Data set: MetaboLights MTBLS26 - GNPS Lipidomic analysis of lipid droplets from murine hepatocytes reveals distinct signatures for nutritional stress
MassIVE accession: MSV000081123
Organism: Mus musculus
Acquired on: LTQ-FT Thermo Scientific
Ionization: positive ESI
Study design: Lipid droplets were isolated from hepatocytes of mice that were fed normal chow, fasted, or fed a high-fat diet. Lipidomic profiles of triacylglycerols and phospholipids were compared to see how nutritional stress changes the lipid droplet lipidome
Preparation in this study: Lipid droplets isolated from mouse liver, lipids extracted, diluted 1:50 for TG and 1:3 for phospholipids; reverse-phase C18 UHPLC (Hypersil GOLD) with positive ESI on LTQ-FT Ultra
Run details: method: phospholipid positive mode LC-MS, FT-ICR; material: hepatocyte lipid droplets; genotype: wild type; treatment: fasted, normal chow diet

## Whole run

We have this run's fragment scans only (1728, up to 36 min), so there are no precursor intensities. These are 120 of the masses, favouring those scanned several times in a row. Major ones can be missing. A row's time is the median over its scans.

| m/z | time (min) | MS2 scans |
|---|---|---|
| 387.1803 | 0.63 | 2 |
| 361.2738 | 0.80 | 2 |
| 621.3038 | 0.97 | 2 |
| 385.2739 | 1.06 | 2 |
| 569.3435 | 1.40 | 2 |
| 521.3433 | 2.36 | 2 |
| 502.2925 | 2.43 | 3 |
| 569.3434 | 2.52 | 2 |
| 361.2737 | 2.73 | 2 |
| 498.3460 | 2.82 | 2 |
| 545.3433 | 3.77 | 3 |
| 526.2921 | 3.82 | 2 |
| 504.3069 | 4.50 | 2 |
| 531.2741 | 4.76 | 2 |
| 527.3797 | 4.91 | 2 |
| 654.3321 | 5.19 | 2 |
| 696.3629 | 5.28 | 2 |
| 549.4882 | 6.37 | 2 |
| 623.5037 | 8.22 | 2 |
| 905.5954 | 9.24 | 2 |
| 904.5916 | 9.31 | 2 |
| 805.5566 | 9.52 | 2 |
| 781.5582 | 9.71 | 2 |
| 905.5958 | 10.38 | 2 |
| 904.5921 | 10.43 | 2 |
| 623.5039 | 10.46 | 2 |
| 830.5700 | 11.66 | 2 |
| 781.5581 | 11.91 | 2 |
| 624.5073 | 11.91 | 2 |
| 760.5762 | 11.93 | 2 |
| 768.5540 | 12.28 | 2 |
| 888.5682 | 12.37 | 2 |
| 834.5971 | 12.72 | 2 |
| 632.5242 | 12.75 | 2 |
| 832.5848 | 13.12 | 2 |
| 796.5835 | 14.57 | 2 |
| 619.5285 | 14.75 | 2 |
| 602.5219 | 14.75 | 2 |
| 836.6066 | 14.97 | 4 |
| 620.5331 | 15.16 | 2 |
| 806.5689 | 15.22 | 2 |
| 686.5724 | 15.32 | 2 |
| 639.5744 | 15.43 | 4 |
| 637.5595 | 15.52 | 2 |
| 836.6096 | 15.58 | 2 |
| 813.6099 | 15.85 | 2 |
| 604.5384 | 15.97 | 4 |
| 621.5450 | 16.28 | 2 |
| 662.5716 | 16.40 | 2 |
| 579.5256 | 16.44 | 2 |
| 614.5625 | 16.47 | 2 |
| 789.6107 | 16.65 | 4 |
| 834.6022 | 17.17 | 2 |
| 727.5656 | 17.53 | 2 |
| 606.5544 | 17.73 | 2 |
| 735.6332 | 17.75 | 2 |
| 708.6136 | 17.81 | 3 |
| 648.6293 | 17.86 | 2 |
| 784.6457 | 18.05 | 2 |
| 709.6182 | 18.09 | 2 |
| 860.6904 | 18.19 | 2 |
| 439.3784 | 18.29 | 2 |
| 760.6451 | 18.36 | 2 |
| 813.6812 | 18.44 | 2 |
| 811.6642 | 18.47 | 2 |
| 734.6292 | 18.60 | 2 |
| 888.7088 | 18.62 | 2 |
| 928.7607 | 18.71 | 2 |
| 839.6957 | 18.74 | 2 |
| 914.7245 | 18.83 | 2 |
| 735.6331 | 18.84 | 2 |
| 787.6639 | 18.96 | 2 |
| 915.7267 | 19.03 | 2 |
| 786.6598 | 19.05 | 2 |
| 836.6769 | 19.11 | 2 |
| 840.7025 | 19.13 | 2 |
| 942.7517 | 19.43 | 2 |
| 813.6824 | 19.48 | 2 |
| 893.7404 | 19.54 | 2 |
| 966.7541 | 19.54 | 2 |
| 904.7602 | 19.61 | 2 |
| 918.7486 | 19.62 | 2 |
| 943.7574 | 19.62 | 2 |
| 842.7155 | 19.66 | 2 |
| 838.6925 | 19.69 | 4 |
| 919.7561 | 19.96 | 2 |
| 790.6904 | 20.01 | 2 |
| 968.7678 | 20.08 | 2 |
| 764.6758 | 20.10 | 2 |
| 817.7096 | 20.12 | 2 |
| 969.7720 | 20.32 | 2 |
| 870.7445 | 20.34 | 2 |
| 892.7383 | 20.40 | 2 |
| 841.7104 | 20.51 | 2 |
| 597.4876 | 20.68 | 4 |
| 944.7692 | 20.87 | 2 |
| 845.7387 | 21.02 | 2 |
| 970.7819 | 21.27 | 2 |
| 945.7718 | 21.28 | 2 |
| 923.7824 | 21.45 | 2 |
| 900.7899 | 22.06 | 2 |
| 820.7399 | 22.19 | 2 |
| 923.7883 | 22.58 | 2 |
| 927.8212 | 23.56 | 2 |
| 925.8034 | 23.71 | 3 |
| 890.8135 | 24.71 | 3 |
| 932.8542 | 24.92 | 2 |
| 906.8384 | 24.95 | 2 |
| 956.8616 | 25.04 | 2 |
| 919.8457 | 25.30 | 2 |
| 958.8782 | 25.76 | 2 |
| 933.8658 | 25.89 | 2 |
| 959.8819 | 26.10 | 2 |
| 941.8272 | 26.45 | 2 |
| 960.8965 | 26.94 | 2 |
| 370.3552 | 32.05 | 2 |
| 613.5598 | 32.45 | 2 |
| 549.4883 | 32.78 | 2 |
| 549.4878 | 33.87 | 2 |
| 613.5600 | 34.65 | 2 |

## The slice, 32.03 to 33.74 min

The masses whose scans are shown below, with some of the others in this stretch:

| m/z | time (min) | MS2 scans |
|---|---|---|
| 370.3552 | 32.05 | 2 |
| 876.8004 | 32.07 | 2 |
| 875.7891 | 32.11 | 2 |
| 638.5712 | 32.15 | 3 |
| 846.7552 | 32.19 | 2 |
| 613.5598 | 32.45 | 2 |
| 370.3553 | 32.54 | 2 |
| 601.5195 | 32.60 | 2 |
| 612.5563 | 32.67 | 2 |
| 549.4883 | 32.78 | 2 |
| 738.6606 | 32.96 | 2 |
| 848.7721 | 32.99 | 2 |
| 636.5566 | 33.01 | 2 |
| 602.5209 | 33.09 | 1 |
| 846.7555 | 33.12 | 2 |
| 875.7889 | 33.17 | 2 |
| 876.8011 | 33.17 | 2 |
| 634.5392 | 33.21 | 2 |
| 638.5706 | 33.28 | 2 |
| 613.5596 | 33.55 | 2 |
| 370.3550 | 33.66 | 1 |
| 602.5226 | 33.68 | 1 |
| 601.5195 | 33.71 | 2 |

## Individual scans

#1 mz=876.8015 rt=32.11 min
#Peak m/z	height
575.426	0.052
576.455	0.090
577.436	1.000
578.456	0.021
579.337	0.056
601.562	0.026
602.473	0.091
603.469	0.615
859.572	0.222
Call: Ion formula probably C55H106NO6+. Some main peaks are unassigned, so the spectrum may be mixed.

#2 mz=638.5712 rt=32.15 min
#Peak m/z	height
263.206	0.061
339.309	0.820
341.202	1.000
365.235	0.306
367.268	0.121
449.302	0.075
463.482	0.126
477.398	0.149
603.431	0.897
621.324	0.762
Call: Ion formula probably C39H76NO5+. Some main peaks are unassigned, so the spectrum may be mixed.

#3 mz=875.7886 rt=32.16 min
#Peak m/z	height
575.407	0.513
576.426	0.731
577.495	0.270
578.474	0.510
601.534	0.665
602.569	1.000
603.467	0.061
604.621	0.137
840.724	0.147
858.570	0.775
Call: Ion formula probably C55H104NO6+. What was isolated is the M+1 isotope of that ion.

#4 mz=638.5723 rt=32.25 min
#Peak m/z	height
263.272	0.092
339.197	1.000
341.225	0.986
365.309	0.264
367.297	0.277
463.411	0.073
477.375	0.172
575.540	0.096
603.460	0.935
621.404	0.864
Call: Ion formula probably C39H76NO5+. Some main peaks are unassigned, so the spectrum may be mixed.

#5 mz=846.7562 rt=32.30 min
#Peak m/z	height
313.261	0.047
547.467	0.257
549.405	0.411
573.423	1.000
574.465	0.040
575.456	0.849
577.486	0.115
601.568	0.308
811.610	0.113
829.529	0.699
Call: Ion formula probably C53H100NO6+.

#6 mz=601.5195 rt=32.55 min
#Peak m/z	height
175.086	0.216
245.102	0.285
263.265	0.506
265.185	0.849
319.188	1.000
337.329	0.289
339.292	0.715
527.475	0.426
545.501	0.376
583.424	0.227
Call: Ion formula probably C39H69O4+.

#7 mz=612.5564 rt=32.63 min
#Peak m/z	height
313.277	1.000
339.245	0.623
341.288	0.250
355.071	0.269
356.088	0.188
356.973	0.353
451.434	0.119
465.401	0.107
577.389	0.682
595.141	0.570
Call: Ion formula probably C37H74NO5+. Some main peaks are unassigned, so the spectrum may be mixed.

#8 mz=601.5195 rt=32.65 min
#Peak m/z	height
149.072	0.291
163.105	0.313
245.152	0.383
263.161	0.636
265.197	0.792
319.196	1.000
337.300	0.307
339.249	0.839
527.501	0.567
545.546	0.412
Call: Ion formula probably C39H69O4+. Some main peaks are unassigned, so the spectrum may be mixed.

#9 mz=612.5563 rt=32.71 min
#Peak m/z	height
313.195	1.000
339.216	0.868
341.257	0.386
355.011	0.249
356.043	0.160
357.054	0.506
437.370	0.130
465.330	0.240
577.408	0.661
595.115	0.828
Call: Ion formula probably C37H74NO5+. A better scan would help confirm this. Some main peaks are unassigned, so the spectrum may be mixed.

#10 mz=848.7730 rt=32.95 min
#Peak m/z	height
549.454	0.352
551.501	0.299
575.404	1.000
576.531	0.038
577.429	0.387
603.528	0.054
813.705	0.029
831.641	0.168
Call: Ion formula probably C53H102NO6+. Some main peaks are unassigned, so the spectrum may be mixed.

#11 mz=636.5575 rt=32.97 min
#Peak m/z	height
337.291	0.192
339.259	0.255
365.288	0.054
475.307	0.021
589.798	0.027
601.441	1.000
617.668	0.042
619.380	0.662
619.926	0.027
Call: Ion formula probably C39H74NO5+. A better scan would help confirm this. Some main peaks are unassigned, so the spectrum may be mixed.

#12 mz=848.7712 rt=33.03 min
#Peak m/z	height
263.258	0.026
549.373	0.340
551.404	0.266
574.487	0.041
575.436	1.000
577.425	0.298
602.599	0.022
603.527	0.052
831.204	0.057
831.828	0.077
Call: Ion formula probably C53H102NO6+. A better scan would help confirm this. Some main peaks are unassigned, so the spectrum may be mixed.

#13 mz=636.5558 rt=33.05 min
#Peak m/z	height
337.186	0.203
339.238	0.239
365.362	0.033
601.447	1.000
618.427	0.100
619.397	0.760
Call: Ion formula probably C39H74NO5+. A better scan would help confirm this. Some main peaks are unassigned, so the spectrum may be mixed.

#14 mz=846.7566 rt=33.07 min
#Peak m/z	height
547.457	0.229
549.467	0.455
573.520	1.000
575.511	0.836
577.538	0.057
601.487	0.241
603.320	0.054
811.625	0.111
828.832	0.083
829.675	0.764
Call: Ion formula probably C53H100NO6+. Confidence 0.79.
Peak formulas, by exact mass: 573.520 C38H69O3+

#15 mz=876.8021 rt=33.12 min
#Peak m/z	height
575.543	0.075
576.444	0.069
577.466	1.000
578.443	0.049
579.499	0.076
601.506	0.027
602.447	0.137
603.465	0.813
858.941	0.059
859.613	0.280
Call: Ion formula probably C55H106NO6+. Some main peaks are unassigned, so the spectrum may be mixed.

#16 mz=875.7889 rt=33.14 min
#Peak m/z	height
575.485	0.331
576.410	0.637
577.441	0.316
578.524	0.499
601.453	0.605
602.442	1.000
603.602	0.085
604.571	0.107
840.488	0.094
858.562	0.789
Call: Ion formula probably C55H104NO6+. What was isolated is the M+1 isotope of that ion.

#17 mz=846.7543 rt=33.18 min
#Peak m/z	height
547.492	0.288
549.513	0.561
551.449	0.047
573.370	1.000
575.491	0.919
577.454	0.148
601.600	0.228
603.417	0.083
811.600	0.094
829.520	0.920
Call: Ion formula probably C53H100NO6+. A better scan would help confirm this. Some main peaks are unassigned, so the spectrum may be mixed.

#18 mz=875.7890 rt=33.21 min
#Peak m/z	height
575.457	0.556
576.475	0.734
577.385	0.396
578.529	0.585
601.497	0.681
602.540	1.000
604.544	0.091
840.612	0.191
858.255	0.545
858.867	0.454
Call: Ion formula probably C55H104NO6+. What was isolated is the M+1 isotope of that ion. Confidence 0.56.

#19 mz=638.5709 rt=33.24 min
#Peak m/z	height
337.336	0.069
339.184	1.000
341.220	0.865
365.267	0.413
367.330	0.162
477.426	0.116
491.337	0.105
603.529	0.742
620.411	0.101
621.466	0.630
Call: Ion formula probably C39H76NO5+.

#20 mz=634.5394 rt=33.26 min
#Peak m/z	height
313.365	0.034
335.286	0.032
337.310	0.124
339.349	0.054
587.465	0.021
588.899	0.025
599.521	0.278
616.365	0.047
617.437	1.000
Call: Ion formula probably C37H73NNaO5+. This ion alone may not settle the call. Some main peaks are unassigned, so the spectrum may be mixed.

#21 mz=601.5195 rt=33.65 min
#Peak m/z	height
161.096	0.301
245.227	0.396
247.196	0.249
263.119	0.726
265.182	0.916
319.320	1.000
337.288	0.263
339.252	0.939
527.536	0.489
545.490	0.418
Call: Ion formula probably C39H69O4+. Some main peaks are unassigned, so the spectrum may be mixed.

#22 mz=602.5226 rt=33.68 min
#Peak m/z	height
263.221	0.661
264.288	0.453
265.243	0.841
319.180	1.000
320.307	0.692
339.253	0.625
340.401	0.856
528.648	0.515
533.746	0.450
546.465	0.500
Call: Ion formula probably C39H69O4+. What was isolated is the M+1 isotope of that ion.

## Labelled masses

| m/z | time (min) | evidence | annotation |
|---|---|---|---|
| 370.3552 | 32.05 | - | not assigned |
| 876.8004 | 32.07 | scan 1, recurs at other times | tentatively C55H106NO6+ (the spectrum may be mixed) (perhaps background, or a peak's tail) |
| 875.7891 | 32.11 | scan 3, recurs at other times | perhaps an isotope peak of C55H104NO6+ (perhaps background, or a peak's tail) |
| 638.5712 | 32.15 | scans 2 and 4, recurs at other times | tentatively C39H76NO5+ (the spectrum may be mixed) (perhaps background, or a peak's tail) |
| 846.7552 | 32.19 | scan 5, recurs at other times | tentatively C53H100NO6+ (perhaps background, or a peak's tail) |
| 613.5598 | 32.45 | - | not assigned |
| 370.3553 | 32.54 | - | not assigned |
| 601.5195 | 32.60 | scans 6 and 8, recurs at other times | tentatively C39H69O4+ (perhaps background, or a peak's tail) |
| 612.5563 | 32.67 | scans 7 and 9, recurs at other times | tentatively C37H74NO5+ (the spectrum may be mixed) (perhaps background, or a peak's tail) |
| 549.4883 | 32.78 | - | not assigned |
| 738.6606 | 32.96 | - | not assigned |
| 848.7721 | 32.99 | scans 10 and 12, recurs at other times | tentatively C53H102NO6+ (the spectrum may be mixed) (perhaps background, or a peak's tail) |
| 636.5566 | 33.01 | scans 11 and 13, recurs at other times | tentatively C39H74NO5+ (the spectrum may be mixed) (perhaps background, or a peak's tail) |
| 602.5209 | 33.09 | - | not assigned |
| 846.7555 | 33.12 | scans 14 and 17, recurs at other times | tentatively C53H100NO6+ (perhaps background, or a peak's tail) |
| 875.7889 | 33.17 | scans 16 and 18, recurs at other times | perhaps an isotope peak of C55H104NO6+ (perhaps background, or a peak's tail) |
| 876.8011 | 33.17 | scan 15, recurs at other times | tentatively C55H106NO6+ (the spectrum may be mixed) (perhaps background, or a peak's tail) |
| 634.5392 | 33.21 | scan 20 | tentatively C37H73NNaO5+ (the spectrum may be mixed) |
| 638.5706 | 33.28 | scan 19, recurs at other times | tentatively C39H76NO5+ (perhaps background, or a peak's tail) |
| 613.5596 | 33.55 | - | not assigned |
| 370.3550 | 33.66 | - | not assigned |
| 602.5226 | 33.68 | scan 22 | perhaps an isotope peak of C39H69O4+ |
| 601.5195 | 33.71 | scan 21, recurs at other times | tentatively C39H69O4+ (the spectrum may be mixed) (perhaps background, or a peak's tail) |